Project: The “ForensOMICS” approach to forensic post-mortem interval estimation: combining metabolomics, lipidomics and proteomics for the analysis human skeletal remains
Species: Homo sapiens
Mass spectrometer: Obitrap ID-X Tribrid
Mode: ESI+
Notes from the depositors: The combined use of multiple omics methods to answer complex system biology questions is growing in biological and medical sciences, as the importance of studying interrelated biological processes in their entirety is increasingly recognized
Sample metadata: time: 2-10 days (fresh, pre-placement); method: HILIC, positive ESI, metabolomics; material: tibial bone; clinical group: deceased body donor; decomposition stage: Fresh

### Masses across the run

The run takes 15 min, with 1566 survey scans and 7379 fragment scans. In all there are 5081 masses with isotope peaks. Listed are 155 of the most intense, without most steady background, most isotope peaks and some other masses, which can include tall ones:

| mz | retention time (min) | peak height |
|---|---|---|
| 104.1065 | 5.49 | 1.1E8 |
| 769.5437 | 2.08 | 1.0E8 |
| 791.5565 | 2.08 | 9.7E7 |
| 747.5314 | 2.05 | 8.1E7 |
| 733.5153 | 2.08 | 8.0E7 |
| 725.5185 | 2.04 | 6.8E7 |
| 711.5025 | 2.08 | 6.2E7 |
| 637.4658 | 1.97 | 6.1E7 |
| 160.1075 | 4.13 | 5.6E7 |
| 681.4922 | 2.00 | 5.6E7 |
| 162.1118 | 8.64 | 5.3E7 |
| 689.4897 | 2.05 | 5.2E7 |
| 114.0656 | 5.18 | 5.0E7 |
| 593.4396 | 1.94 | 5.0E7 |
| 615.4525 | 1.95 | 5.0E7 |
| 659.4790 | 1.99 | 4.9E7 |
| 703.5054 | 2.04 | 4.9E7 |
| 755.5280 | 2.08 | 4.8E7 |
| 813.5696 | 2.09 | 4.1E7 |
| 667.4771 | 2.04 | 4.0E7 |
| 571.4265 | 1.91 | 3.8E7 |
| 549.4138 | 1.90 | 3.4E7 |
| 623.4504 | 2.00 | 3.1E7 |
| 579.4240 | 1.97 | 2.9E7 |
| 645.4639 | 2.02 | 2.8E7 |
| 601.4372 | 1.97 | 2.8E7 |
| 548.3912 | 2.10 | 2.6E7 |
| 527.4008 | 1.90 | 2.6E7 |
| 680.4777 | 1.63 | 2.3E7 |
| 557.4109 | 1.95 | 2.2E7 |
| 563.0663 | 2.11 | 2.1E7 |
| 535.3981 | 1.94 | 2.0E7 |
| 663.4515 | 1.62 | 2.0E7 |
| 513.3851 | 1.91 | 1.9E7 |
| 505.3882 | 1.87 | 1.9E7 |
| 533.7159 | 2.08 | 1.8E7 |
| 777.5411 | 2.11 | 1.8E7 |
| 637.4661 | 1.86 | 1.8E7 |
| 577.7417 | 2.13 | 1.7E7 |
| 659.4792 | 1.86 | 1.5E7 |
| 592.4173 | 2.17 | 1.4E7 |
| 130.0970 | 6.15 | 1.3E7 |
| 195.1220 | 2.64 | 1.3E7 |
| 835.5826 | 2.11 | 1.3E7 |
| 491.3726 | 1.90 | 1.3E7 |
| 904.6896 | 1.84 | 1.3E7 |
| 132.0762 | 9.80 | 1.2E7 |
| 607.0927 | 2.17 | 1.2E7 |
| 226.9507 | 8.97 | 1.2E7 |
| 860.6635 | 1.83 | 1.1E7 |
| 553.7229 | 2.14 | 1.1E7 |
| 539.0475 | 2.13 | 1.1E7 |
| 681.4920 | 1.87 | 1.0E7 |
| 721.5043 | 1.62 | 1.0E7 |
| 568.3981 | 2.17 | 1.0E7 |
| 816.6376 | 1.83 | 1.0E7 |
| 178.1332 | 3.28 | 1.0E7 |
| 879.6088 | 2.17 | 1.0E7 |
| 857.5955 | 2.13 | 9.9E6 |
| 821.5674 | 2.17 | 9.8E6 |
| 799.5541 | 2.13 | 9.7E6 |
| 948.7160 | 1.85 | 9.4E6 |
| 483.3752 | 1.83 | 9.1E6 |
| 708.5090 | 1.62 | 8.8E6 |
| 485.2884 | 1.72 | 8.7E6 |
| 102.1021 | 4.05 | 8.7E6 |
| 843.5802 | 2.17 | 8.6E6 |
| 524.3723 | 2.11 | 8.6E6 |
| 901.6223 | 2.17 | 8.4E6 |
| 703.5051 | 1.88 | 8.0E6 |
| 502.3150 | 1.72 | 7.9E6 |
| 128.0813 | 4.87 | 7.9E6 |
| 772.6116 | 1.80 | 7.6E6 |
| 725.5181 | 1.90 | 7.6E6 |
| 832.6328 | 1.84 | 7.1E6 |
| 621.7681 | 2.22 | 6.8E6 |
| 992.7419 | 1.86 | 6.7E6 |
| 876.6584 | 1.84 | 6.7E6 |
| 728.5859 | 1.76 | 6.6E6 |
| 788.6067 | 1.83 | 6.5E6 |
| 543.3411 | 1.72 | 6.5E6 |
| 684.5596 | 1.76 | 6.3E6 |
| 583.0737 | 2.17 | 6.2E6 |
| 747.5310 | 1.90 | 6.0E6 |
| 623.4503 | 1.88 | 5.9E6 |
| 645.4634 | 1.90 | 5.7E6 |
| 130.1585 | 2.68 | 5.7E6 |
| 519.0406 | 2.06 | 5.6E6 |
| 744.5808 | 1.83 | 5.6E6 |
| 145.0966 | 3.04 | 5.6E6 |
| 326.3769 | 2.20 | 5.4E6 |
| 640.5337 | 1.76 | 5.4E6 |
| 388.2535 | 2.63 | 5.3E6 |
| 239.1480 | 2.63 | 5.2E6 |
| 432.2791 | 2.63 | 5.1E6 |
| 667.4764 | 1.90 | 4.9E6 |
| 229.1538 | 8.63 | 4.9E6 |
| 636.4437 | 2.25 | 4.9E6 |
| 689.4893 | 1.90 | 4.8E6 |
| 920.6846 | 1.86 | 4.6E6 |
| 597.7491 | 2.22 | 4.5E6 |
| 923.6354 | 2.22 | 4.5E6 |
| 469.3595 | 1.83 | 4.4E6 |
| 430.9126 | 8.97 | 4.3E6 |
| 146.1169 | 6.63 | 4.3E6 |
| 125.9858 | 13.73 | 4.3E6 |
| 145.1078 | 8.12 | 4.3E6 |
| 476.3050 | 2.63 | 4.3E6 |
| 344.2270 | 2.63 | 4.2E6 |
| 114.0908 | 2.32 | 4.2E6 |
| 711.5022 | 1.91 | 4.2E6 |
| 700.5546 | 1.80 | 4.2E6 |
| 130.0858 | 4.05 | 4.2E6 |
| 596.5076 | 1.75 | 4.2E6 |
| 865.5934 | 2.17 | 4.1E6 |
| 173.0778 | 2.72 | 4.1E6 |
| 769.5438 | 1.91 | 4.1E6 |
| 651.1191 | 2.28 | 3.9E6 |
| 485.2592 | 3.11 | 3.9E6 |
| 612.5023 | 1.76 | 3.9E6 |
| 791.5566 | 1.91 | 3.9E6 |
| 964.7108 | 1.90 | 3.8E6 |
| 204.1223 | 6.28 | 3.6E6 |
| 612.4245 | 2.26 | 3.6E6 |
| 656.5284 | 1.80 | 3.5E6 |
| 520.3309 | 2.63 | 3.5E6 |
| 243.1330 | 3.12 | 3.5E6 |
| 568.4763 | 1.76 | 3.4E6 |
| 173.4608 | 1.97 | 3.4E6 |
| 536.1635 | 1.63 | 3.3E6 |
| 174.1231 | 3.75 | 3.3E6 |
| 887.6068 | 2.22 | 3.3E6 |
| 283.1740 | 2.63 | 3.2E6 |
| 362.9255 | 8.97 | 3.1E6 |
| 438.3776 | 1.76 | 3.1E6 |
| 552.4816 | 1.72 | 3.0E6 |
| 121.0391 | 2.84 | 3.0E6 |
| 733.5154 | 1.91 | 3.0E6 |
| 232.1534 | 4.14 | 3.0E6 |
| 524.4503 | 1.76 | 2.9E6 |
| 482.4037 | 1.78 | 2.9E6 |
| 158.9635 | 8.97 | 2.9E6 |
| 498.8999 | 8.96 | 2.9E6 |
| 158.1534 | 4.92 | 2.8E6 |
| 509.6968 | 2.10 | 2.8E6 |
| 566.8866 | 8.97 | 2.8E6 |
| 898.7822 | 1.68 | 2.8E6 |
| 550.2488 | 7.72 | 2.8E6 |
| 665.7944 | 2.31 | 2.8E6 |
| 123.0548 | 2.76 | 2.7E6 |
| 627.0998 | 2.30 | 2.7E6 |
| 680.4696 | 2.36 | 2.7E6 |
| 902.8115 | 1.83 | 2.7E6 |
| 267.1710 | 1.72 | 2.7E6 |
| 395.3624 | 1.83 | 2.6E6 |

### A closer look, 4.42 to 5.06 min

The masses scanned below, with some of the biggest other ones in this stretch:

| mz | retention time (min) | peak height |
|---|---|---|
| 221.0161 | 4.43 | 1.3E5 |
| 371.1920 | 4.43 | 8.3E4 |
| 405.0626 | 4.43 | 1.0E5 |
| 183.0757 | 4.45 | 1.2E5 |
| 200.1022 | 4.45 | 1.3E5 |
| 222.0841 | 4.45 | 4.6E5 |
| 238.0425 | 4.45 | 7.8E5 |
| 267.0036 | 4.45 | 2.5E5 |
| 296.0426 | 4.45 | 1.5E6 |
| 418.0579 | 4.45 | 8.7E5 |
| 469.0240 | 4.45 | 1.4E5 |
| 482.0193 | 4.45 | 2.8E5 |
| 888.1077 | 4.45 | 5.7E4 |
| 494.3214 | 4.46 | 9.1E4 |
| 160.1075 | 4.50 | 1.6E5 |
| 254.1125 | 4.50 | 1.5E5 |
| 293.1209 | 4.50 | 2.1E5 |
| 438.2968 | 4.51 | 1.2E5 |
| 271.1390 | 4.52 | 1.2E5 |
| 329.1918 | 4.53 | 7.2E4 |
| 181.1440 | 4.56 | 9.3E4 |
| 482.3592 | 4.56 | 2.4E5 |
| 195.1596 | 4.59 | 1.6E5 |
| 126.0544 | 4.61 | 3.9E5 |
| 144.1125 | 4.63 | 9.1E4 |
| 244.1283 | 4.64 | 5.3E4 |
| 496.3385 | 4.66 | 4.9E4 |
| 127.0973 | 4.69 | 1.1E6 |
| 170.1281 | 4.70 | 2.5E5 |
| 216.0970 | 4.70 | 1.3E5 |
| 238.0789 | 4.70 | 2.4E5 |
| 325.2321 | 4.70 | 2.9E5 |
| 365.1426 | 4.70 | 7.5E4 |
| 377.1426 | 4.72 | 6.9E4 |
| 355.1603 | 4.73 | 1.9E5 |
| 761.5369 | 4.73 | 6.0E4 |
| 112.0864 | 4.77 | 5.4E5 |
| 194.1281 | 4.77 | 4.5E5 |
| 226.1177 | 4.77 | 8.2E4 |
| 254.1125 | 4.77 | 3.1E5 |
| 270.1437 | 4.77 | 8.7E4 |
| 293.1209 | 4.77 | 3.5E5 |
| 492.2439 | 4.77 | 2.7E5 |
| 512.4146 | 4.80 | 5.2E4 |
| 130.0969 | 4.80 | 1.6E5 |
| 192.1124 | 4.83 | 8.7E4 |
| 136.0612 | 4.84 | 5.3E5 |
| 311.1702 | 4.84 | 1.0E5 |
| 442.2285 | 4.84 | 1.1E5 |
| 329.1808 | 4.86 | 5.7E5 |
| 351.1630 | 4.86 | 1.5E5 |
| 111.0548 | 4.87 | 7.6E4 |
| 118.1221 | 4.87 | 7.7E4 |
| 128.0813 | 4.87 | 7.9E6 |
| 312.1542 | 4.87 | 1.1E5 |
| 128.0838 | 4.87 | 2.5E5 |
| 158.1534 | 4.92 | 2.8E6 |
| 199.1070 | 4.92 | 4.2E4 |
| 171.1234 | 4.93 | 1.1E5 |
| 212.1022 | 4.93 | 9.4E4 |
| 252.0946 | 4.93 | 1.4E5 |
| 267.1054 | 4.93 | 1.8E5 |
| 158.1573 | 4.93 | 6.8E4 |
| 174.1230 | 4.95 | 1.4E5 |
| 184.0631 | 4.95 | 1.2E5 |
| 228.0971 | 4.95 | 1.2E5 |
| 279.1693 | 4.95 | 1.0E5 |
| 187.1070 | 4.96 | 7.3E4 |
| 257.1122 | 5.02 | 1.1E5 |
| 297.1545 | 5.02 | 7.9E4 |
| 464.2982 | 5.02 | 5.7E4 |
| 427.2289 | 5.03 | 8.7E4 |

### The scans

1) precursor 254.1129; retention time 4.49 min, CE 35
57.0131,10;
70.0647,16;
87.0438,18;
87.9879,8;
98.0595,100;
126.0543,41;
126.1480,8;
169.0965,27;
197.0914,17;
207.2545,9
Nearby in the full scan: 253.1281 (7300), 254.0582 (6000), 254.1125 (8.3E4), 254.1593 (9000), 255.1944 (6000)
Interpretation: The ion is C11H16N3O4+. Confidence 0.99. Likely class: Carboxylic acids and derivatives.
Peak formulas, by exact mass: 70.0647 = C4H8N+ | 87.0438 = C4H7O2+ | 98.0595 = C5H8NO+ | 126.0543 = C6H8NO2+ | 169.0965 = C8H13N2O2+ (loss of C3H3NO2) | 197.0914 = C9H13N2O3+ (loss of C2H3NO)

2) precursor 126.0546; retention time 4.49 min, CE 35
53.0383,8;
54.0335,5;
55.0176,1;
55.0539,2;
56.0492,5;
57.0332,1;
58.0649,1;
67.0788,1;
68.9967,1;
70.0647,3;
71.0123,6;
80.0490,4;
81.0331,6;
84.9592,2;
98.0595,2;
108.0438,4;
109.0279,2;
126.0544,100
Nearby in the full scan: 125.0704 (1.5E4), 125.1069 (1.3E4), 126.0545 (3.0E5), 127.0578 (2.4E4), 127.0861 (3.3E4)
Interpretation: The ion is C6H8NO2+. Confidence 1.00.
Peak formulas, by exact mass: 53.0383 = C4H5+ (loss of C2H3NO2) | 54.0335 = C3H4N+ (loss of C3H4O2) | 55.0176 = C3H3O+ (loss of C3H5NO) | 55.0539 = C4H7+ (loss of C2HNO2) | 56.0492 = C3H6N+ (loss of C3H2O2) | 57.0332 = C3H5O+ (loss of C3H3NO) | 68.9967 = C3HO2+ (loss of C3H7N) | 70.0647 = C4H8N+ (loss of C2O2) | 71.0123 = C3H3O2+ (loss of C3H5N) | 80.0490 = C5H6N+ (loss of CH2O2) | 81.0331 = C5H5O+ (loss of CH3NO) | 98.0595 = C5H8NO+ (loss of CO) | 108.0438 = C6H6NO+ (loss of H2O) | 109.0279 = C6H5O2+ (loss of NH3) | 126.0544 = C6H8NO2+ (precursor)

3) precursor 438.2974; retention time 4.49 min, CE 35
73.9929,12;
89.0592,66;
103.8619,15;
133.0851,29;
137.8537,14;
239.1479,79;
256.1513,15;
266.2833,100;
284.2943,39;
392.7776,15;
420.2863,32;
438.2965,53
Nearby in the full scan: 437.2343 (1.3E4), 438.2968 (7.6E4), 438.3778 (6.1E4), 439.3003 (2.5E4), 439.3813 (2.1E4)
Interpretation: [M+H]+ of LPE O-16:1, C21H44NO6P. Confidence 0.92.
Peak formulas, by exact mass: 266.2833 = C18H36N+ | 284.2943 = C18H38NO+ | 420.2863 = C21H43NO5P+ (loss of H2O) | 438.2965 = C21H45NO6P+ (precursor)

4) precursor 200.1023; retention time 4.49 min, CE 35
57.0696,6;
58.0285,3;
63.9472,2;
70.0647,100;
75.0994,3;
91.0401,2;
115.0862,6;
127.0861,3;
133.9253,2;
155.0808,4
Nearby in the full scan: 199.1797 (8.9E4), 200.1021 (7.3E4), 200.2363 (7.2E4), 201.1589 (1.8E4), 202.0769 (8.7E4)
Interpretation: Ion C8H14N3O3+, likely [M+H]+ of C8H13N3O3; structure open. Confidence 0.96. Likely class: Carboxylic acids and derivatives.
Peak formulas, by exact mass: 57.0696 = C4H9+ | 70.0647 = C4H8N+ | 115.0862 = C5H11N2O+ (loss of C3H3NO2)
Chance of each structure for C8H13N3O3 [M+H]+: 1-(2-formamidoacetyl)pyrrolidine-2-carboxamide, NC(=O)C1CCCN1C(=O)CNC=O: 42% | something else: 58%

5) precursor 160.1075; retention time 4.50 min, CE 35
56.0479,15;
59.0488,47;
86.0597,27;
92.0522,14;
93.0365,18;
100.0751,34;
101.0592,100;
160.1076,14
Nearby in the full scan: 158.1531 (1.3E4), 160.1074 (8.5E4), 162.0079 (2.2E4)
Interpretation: Ion C6H14N3O2+, likely [M+H]+ of C6H13N3O2; structure open. Confidence 0.97.
Peak formulas, by exact mass: 59.0488 = C3H7O+ | 86.0597 = C4H8NO+ (loss of C2H6N2O) | 100.0751 = C5H10NO+ (loss of CH4N2O) | 101.0592 = C5H9O2+ (loss of CH5N3) | 160.1076 = C6H14N3O2+ (precursor)
Chance of each structure for C6H13N3O2 [M+H]+: delta-guanidinovaleric acid, N=C(N)NCCCCC(=O)O: 13% | something else: 87%

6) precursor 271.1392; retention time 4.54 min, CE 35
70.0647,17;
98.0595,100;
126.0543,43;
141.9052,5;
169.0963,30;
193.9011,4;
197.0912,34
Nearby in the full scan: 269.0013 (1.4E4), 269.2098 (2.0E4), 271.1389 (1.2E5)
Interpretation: Ion C11H19N4O4+, likely [M+H]+ of C11H18N4O4; structure open. Confidence 0.99. Likely class: Carboxylic acids and derivatives.
Peak formulas, by exact mass: 70.0647 = C4H8N+ | 98.0595 = C5H8NO+ | 126.0543 = C6H8NO2+ | 169.0963 = C8H13N2O2+ | 197.0912 = C9H13N2O3+ (loss of C2H6N2O)
Chance of each structure for C11H18N4O4 [M+H]+: CC(NC(=O)C1CCCN1C=O)C(=O)NCC(N)=O (in silico): 15% | something else: 85%

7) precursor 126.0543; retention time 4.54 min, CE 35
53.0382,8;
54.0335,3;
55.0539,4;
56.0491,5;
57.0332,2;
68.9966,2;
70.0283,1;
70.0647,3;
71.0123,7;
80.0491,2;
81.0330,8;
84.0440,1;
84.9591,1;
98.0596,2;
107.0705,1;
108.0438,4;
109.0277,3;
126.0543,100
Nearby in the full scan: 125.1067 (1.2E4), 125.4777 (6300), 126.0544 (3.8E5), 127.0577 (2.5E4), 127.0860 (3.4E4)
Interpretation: The ion is C6H8NO2+. Confidence 1.00.
Peak formulas, by exact mass: 53.0382 = C4H5+ (loss of C2H3NO2) | 54.0335 = C3H4N+ (loss of C3H4O2) | 55.0539 = C4H7+ (loss of C2HNO2) | 56.0491 = C3H6N+ (loss of C3H2O2) | 57.0332 = C3H5O+ (loss of C3H3NO) | 68.9966 = C3HO2+ (loss of C3H7N) | 70.0283 = C3H4NO+ (loss of C3H4O) | 70.0647 = C4H8N+ (loss of C2O2) | 71.0123 = C3H3O2+ (loss of C3H5N) | 80.0491 = C5H6N+ (loss of CH2O2) | 81.0330 = C5H5O+ (loss of CH3NO) | 84.0440 = C4H6NO+ (loss of C2H2O) | 98.0596 = C5H8NO+ (loss of CO) | 108.0438 = C6H6NO+ (loss of H2O) | 109.0277 = C6H5O2+ (loss of NH3) | 126.0543 = C6H8NO2+ (precursor)

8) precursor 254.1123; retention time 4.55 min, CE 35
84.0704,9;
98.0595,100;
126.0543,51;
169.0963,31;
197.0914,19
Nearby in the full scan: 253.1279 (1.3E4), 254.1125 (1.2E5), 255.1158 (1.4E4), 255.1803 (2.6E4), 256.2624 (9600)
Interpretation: The ion is C11H16N3O4+. Confidence 0.99. Likely class: Carboxylic acids and derivatives.
Peak formulas, by exact mass: 98.0595 = C5H8NO+ | 126.0543 = C6H8NO2+ | 169.0963 = C8H13N2O2+ (loss of C3H3NO2) | 197.0914 = C9H13N2O3+ (loss of C2H3NO)

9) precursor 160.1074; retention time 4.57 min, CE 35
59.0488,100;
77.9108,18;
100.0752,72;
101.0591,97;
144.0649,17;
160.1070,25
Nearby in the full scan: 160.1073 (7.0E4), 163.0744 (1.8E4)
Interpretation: Ion C6H14N3O2+, likely [M+H]+ of C6H13N3O2; structure open. Confidence 0.91.
Peak formulas, by exact mass: 59.0488 = C3H7O+ | 100.0752 = C5H10NO+ (loss of CH4N2O) | 101.0591 = C5H9O2+ (loss of CH5N3) | 160.1070 = C6H14N3O2+ (precursor)
Chance of each structure for C6H13N3O2 [M+H]+: delta-guanidinovaleric acid, N=C(N)NCCCCC(=O)O: 22% | Guanidinobutyric acid methyl ester, COC(=O)CCCNC(=N)N: 6% | something else: 72%

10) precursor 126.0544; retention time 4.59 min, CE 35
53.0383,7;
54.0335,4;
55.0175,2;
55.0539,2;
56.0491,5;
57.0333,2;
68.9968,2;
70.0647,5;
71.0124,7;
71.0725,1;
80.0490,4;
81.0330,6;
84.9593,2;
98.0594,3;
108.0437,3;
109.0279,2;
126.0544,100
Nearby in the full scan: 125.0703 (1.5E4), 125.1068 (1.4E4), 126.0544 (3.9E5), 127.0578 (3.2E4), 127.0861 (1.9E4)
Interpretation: The ion is C6H8NO2+. Confidence 1.00.
Peak formulas, by exact mass: 53.0383 = C4H5+ (loss of C2H3NO2) | 54.0335 = C3H4N+ (loss of C3H4O2) | 55.0175 = C3H3O+ (loss of C3H5NO) | 55.0539 = C4H7+ (loss of C2HNO2) | 56.0491 = C3H6N+ (loss of C3H2O2) | 57.0333 = C3H5O+ (loss of C3H3NO) | 68.9968 = C3HO2+ (loss of C3H7N) | 70.0647 = C4H8N+ (loss of C2O2) | 71.0124 = C3H3O2+ (loss of C3H5N) | 80.0490 = C5H6N+ (loss of CH2O2) | 81.0330 = C5H5O+ (loss of CH3NO) | 98.0594 = C5H8NO+ (loss of CO) | 108.0437 = C6H6NO+ (loss of H2O) | 109.0279 = C6H5O2+ (loss of NH3) | 126.0544 = C6H8NO2+ (precursor)

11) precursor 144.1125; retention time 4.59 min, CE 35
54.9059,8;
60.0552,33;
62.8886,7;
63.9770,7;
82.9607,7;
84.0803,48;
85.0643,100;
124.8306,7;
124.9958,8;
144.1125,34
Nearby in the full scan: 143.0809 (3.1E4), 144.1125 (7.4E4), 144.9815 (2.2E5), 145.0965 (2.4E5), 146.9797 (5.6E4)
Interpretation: Ion C6H14N3O+, likely [M+H]+ of C6H13N3O; structure open. Confidence 0.97.
Peak formulas, by exact mass: 84.0803 = C5H10N+ (loss of CH4N2O) | 85.0643 = C5H9O+ (loss of CH5N3) | 144.1125 = C6H14N3O+ (precursor)
Chance of each structure for C6H13N3O [M+H]+: 2-(4-oxopentyl)guanidine, CC(=O)CCCN=C(N)N: 28% | something else: 72%

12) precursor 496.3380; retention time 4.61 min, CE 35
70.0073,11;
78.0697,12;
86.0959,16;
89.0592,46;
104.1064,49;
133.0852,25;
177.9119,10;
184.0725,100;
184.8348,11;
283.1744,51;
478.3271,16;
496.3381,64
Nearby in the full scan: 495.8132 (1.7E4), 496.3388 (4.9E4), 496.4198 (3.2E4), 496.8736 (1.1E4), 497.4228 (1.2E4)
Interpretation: The ion is C24H51NO7P+. Confidence 0.99.
Peak formulas, by exact mass: 86.0959 = C5H12N+ | 104.1064 = C5H14NO+ | 184.0725 = C5H15NO4P+ | 478.3271 = C24H49NO6P+ (loss of H2O) | 496.3381 = C24H51NO7P+ (precursor)

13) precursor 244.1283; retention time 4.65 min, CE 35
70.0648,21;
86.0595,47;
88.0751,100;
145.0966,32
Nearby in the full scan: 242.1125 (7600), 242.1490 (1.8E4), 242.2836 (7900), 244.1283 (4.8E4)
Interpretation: The ion is C10H18N3O4+. Confidence 0.98.
Peak formulas, by exact mass: 70.0648 = C4H8N+ | 86.0595 = C4H8NO+ | 88.0751 = C4H10NO+ | 145.0966 = C6H13N2O2+ (loss of C4H5NO2)
Chance of each structure for C10H17N3O4 [M+H]+: CC(=O)NCC(=O)NCC(=O)N1CCOCC1 (in silico): 14% | something else: 86%

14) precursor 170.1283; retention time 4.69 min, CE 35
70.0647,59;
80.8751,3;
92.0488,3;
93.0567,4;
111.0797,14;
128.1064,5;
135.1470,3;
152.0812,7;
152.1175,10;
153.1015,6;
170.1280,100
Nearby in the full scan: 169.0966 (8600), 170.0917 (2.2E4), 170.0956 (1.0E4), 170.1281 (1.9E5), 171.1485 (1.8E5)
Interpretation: The ion is C8H16N3O+. Confidence 0.98.
Peak formulas, by exact mass: 70.0647 = C4H8N+ | 92.0488 = C6H6N+ | 111.0797 = C7H11O+ (loss of CH5N3) | 128.1064 = C7H14NO+ (loss of CH2N2) | 152.1175 = C8H14N3+ (loss of H2O) | 153.1015 = C8H13N2O+ (loss of NH3) | 170.1280 = C8H16N3O+ (precursor)

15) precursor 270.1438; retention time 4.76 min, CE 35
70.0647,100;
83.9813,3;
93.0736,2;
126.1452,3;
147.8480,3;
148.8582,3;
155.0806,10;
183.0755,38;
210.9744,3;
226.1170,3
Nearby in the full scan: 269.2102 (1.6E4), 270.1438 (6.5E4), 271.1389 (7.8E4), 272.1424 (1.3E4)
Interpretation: Ion C12H20N3O4+, likely [M+H]+ of C12H19N3O4; structure open. Confidence 0.97. Likely class: Carboxylic acids and derivatives.
Peak formulas, by exact mass: 70.0647 = C4H8N+ | 155.0806 = C7H11N2O2+ | 183.0755 = C8H11N2O3+ (loss of C4H9NO)

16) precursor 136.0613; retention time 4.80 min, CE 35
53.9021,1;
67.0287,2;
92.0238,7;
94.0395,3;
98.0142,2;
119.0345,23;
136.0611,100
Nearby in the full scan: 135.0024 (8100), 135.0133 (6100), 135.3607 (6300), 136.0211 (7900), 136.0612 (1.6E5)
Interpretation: The ion is C5H6N5+. Confidence 1.00. Likely class: Imidazopyrimidines.
Peak formulas, by exact mass: 67.0287 = C3H3N2+ (loss of C2H3N3) | 92.0238 = C4H2N3+ (loss of CH4N2) | 94.0395 = C4H4N3+ (loss of CH2N2) | 119.0345 = C5H3N4+ (loss of NH3) | 136.0611 = C5H6N5+ (precursor)

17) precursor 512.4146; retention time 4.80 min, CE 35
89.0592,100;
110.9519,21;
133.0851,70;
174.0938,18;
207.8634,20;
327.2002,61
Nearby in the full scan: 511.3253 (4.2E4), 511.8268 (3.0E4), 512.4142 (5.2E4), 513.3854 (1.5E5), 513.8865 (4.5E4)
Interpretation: Ion C26H58NO8+, likely [M+NH4]+ of C26H54O8; structure open. Confidence 0.93. Likely class: Organooxygen compounds.
Peak formulas, by exact mass: 89.0592 = C4H9O2+ | 133.0851 = C6H13O3+ | 327.2002 = C14H31O8+

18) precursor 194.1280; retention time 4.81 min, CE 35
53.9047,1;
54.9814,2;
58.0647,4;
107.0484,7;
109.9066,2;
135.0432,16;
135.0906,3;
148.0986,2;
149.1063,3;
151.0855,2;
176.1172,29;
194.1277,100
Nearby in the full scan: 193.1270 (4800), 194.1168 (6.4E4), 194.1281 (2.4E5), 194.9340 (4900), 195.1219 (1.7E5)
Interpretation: The ion is C10H16N3O+. Confidence 0.98.
Peak formulas, by exact mass: 58.0647 = C3H8N+ | 107.0484 = C7H7O+ (loss of C3H9N3) | 135.0906 = C8H11N2+ (loss of C2H5NO) | 149.1063 = C9H13N2+ (loss of CH3NO) | 151.0855 = C8H11N2O+ (loss of C2H5N) | 176.1172 = C10H14N3+ (loss of H2O) | 194.1277 = C10H16N3O+ (precursor)

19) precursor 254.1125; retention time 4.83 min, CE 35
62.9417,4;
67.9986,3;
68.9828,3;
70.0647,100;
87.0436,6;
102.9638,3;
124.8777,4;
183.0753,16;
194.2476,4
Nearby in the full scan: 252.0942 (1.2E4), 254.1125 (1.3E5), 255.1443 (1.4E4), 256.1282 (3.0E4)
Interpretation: The ion is C11H16N3O4+. Confidence 0.99. Likely class: Carboxylic acids and derivatives.
Peak formulas, by exact mass: 70.0647 = C4H8N+ | 87.0436 = C4H7O2+ | 183.0753 = C8H11N2O3+ (loss of C3H5NO)

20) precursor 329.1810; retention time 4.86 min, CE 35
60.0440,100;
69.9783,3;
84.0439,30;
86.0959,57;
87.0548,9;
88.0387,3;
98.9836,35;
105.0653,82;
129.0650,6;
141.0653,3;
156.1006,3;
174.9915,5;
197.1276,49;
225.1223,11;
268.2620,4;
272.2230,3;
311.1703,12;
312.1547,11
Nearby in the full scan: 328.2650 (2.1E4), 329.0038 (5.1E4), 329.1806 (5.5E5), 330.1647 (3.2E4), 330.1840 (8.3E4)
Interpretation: Ion C14H25N4O5+, likely [M+H]+ of C14H24N4O5; structure open. Confidence 0.96.
Peak formulas, by exact mass: 60.0440 = C2H6NO+ | 84.0439 = C4H6NO+ | 86.0959 = C5H12N+ | 87.0548 = C3H7N2O+ | 105.0653 = C3H9N2O2+ | 129.0650 = C5H9N2O2+ | 197.1276 = C10H17N2O2+ | 225.1223 = C11H17N2O3+ | 311.1703 = C14H23N4O4+ (loss of H2O) | 312.1547 = C14H22N3O5+ (loss of NH3)
Chance of each structure for C14H24N4O5 [M+H]+: CC(C)CC(NC(=O)C1CCC(=O)N1)C(=O)NC(CO)C(N)=O (in silico): 15% | something else: 85%

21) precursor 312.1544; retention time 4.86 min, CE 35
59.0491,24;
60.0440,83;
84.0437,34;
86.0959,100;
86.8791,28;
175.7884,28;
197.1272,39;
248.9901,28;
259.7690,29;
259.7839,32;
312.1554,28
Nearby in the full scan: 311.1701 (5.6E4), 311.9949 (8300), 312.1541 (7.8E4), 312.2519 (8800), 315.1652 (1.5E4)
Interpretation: The ion is C14H22N3O5+. Confidence 1.00.
Peak formulas, by exact mass: 59.0491 = C3H7O+ | 60.0440 = C2H6NO+ | 84.0437 = C4H6NO+ | 86.0959 = C5H12N+ | 197.1272 = C10H17N2O2+ | 312.1554 = C14H22N3O5+ (precursor)

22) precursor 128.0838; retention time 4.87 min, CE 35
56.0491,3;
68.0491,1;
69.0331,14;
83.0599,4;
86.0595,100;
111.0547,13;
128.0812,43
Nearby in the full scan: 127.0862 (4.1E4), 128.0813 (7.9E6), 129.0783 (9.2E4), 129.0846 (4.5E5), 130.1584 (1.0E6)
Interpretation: Ion C5H10N3O+, likely [M+H]+ of C5H9N3O; structure open. Confidence 0.90.
Peak formulas, by exact mass: 69.0331 = C4H5O+ (loss of CH5N3) | 86.0595 = C4H8NO+ (loss of CH2N2) | 111.0547 = C5H7N2O+ (loss of NH3) | 128.0812 = C5H10N3O+ (precursor)
Chance of each structure for C5H11N3O2 [M+H-H2O]+: 4-guanidinobutanoic acid, NC(N)=NCCCC(=O)O: 11% | something else: 89%

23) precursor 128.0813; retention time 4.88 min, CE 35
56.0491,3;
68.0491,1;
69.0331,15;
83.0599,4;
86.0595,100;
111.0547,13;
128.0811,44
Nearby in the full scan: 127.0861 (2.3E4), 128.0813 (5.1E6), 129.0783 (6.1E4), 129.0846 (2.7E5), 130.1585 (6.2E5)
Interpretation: The ion is C5H10N3O+. Confidence 1.00.
Peak formulas, by exact mass: 69.0331 = C4H5O+ (loss of CH5N3) | 83.0599 = C4H7N2+ (loss of CH3NO) | 86.0595 = C4H8NO+ (loss of CH2N2) | 111.0547 = C5H7N2O+ (loss of NH3) | 128.0811 = C5H10N3O+ (precursor)
Chance of each structure: 4-guanidinobutanoic acid, NC(N)=NCCCC(=O)O as [M+H-H2O]+: 7% | NC1=NCCCC(=O)N1 as [M+H]+ (in silico): 4% | something else: 89%

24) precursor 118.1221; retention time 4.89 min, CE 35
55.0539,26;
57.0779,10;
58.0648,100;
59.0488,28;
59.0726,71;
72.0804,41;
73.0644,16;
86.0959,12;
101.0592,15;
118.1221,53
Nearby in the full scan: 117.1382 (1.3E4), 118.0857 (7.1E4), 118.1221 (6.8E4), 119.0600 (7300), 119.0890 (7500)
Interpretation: The ion is C6H16NO+. Confidence 1.00.
Peak formulas, by exact mass: 55.0539 = C4H7+ | 58.0648 = C3H8N+ (loss of C3H8O) | 59.0488 = C3H7O+ (loss of C3H9N) | 72.0804 = C4H10N+ (loss of C2H6O) | 73.0644 = C4H9O+ (loss of C2H7N) | 86.0959 = C5H12N+ (loss of CH4O) | 118.1221 = C6H16NO+ (precursor)

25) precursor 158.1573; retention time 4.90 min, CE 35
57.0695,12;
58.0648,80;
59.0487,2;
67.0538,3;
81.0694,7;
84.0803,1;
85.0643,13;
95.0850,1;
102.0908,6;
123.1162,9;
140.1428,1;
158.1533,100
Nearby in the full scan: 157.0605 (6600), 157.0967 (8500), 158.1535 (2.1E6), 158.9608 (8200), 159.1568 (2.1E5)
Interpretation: No confident formula. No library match. The spectrum may be mixed.

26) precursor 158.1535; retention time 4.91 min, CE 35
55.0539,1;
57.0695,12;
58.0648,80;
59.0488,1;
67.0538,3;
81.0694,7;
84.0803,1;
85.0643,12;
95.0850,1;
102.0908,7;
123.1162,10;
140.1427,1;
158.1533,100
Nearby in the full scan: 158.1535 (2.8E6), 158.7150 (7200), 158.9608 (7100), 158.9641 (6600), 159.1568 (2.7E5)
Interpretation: [M+H]+ of C9H19NO, probably 2,2,6,6-Tetramethyl-4-piperidinol, CC1(C)CC(O)CC(C)(C)N1. Confidence 0.77.
Peak formulas, by exact mass: 57.0695 = C4H9+ | 58.0648 = C3H8N+ | 67.0538 = C5H7+ | 81.0694 = C6H9+ | 85.0643 = C5H9O+ (loss of C4H11N) | 102.0908 = C5H12NO+ (loss of C4H8) | 123.1162 = C9H15+ (loss of H2O + NH3) | 158.1533 = C9H20NO+ (precursor)
Chance of each structure for C9H19NO [M+H]+: 2,2,6,6-Tetramethyl-4-piperidinol, CC1(C)CC(O)CC(C)(C)N1: 77% | something else: 23%

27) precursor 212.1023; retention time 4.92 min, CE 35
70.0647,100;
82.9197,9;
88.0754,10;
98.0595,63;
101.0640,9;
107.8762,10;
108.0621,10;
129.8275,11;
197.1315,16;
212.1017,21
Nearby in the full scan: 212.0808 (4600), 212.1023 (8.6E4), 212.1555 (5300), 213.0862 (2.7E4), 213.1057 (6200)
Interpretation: The ion is C9H14N3O3+. Confidence 1.00.
Peak formulas, by exact mass: 70.0647 = C4H8N+ | 88.0754 = C4H10NO+ | 98.0595 = C5H8NO+ | 212.1017 = C9H14N3O3+ (precursor)

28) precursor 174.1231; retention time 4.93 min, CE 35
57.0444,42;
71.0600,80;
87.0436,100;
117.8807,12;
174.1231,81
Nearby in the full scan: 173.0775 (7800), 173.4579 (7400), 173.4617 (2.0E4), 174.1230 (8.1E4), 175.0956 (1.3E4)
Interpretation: Ion C7H16N3O2+, likely [M+H]+ of C7H15N3O2; structure open. Confidence 0.91. Likely class: Carboxylic acids and derivatives.
Peak formulas, by exact mass: 57.0444 = C2H5N2+ | 71.0600 = C3H7N2+ | 87.0436 = C4H7O2+ (loss of C3H9N3) | 174.1231 = C7H16N3O2+ (precursor)

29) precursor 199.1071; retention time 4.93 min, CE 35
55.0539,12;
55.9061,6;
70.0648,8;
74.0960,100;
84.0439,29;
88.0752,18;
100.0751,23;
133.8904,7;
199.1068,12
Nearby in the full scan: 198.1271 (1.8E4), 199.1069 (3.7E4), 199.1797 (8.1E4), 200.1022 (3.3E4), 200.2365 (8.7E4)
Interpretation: The ion is C9H15N2O3+. Confidence 1.00.
Peak formulas, by exact mass: 55.0539 = C4H7+ | 70.0648 = C4H8N+ | 74.0960 = C4H12N+ | 84.0439 = C4H6NO+ | 88.0752 = C4H10NO+ | 100.0751 = C5H10NO+ (loss of C4H5NO2) | 199.1068 = C9H15N2O3+ (precursor)
Chance of each structure for C9H14N2O3 [M+H]+: 5-(morpholine-4-carbonyl)pyrrolidin-2-one, O=C1CCC(C(=O)N2CCOCC2)N1: 46% | 5-(oxazinane-2-carbonyl)pyrrolidin-2-one, O=C1CCC(C(=O)N2CCCCO2)N1: 6% | something else: 48%

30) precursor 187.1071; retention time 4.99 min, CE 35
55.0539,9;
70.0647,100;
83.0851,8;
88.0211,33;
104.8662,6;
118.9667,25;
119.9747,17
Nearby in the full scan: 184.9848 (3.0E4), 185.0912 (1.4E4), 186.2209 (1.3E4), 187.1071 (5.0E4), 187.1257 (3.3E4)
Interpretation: Ion C8H15N2O3+, likely [M+H]+ of C8H14N2O3; structure open. Confidence 0.94.
Peak formulas, by exact mass: 55.0539 = C4H7+ | 70.0647 = C4H8N+ | 83.0851 = C6H11+
Chance of each structure for C8H14N2O3 [M+H]+: H-pro-ala-oh, CC(NC(=O)C1CCCN1)C(=O)O: 38% | Alanyl-proline, CC(N)C(=O)N1CCCC1C(=O)O: 4% | something else: 58%

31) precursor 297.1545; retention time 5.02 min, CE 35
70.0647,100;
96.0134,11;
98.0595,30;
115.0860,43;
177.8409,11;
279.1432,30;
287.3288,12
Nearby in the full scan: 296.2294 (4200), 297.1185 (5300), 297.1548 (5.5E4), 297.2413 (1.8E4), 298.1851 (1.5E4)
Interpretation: Ion C13H21N4O4+, likely [M+H]+ of C13H20N4O4; structure open. Confidence 0.96.
Peak formulas, by exact mass: 70.0647 = C4H8N+ | 98.0595 = C5H8NO+ | 115.0860 = C5H11N2O+ | 279.1432 = C13H19N4O3+ (loss of H2O)
Chance of each structure for C13H20N4O4 [M+H]+: NC(=O)C1CCCN1C(=O)CNC(=O)C1CCCN1C=O (in silico): 13% | CC(NC(=O)C1CCC(=O)N1)C(=O)N1CCCC1C(N)=O: 4% | something else: 83%

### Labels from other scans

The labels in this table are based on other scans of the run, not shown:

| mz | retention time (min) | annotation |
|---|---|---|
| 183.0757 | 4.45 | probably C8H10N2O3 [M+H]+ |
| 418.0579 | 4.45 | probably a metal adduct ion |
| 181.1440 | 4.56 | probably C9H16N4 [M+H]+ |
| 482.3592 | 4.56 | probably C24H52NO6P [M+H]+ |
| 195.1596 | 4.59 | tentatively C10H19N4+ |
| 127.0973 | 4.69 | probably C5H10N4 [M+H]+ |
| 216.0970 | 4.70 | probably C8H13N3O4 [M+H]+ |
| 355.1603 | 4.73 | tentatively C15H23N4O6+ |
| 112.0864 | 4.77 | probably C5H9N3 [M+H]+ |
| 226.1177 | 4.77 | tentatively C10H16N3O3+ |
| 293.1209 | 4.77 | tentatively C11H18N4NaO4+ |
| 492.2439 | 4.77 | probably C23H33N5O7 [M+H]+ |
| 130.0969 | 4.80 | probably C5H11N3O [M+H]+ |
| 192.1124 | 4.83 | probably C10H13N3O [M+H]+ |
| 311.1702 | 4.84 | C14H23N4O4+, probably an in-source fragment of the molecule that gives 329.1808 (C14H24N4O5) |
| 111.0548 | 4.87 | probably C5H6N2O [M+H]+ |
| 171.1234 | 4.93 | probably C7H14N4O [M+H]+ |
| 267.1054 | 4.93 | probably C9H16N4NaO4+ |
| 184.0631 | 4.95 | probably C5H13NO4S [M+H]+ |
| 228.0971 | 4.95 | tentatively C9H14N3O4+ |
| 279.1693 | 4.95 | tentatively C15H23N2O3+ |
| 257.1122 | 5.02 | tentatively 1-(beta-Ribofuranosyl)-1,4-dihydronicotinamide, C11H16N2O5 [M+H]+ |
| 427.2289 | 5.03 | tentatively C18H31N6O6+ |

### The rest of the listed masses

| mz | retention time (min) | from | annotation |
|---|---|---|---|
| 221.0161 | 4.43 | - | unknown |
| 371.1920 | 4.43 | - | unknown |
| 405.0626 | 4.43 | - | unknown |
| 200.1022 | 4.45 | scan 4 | probably C8H13N3O3 [M+H]+ |
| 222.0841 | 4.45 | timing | probably [M+Na]+ of the molecule that gives 200.1022 (C8H13N3O3) |
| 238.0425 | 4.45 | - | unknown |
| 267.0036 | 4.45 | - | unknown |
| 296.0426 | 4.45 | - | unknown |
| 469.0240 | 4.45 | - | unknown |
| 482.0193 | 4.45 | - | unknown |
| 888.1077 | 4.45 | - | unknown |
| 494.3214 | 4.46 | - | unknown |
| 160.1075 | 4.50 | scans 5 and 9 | probably C6H13N3O2 [M+H]+ |
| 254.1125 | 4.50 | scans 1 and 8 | C11H16N3O4+ |
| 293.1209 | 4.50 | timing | probably [M+Na]+ of the molecule that gives 271.1390 (C11H18N4O4) |
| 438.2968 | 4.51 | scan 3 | LPE O-16:1, C21H44NO6P [M+H]+ |
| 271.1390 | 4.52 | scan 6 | probably C11H18N4O4 [M+H]+ |
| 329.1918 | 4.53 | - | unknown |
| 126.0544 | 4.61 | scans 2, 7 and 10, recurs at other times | C6H8NO2+ (perhaps background, or a peak's tail) |
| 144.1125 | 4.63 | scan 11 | probably C6H13N3O [M+H]+ |
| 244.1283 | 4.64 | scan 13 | C10H18N3O4+ |
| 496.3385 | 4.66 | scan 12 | C24H51NO7P+ |
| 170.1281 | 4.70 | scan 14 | C8H16N3O+ |
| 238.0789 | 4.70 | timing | probably [M+Na]+ of the molecule that gives 216.0970 (C8H13N3O4) |
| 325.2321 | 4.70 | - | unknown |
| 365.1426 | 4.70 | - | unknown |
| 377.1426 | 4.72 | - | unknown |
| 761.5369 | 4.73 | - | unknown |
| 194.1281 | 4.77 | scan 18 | C10H16N3O+ |
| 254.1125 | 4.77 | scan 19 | C11H16N3O4+ |
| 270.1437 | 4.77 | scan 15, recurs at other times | probably C12H19N3O4 [M+H]+ (perhaps background, or a peak's tail) |
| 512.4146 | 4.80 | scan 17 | probably C26H54O8 [M+NH4]+ |
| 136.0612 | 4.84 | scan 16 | C5H6N5+ |
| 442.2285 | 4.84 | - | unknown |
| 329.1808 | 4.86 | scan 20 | probably C14H24N4O5 [M+H]+ |
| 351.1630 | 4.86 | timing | probably [M+Na]+ of the molecule that gives 329.1808 (C14H24N4O5) |
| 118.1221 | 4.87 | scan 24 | C6H16NO+ |
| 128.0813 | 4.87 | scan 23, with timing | probably [M+NH4]+ of the molecule that gives 111.0548 (C5H6N2O) |
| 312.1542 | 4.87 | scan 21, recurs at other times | C14H22N3O5+ (perhaps background, or a peak's tail) |
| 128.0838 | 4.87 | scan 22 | probably C5H9N3O [M+H]+ |
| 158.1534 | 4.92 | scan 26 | likely 2,2,6,6-Tetramethyl-4-piperidinol, C9H19NO [M+H]+, usually a lab contaminant |
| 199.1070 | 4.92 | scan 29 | C9H15N2O3+ |
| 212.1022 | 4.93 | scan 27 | C9H14N3O3+ |
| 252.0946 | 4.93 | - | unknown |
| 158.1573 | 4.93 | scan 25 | unknown |
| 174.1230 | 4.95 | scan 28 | probably C7H15N3O2 [M+H]+ |
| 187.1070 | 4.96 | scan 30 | probably C8H14N2O3 [M+H]+ |
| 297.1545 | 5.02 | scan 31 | probably C13H20N4O4 [M+H]+ |
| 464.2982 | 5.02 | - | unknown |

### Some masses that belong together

- At 4.45 min, 2 masses probably come from one molecule, C8H13N3O3: 200.1022 [M+H]+ and 222.0841 [M+Na]+.
- At 4.52 min, 2 masses probably come from one molecule, C11H18N4O4: 271.1390 [M+H]+ and 293.1209 [M+Na]+.
- At 4.70 min, 2 masses probably come from one molecule, C8H13N3O4: 216.0970 [M+H]+ and 238.0789 [M+Na]+.
- At 4.86 min, 3 masses probably come from one molecule, C14H24N4O5: 329.1808 [M+H]+, 351.1630 [M+Na]+ and 311.1702 fragment.
- At 4.87 min, 2 masses probably come from one molecule, C5H6N2O: 111.0548 [M+H]+ and 128.0813 [M+NH4]+.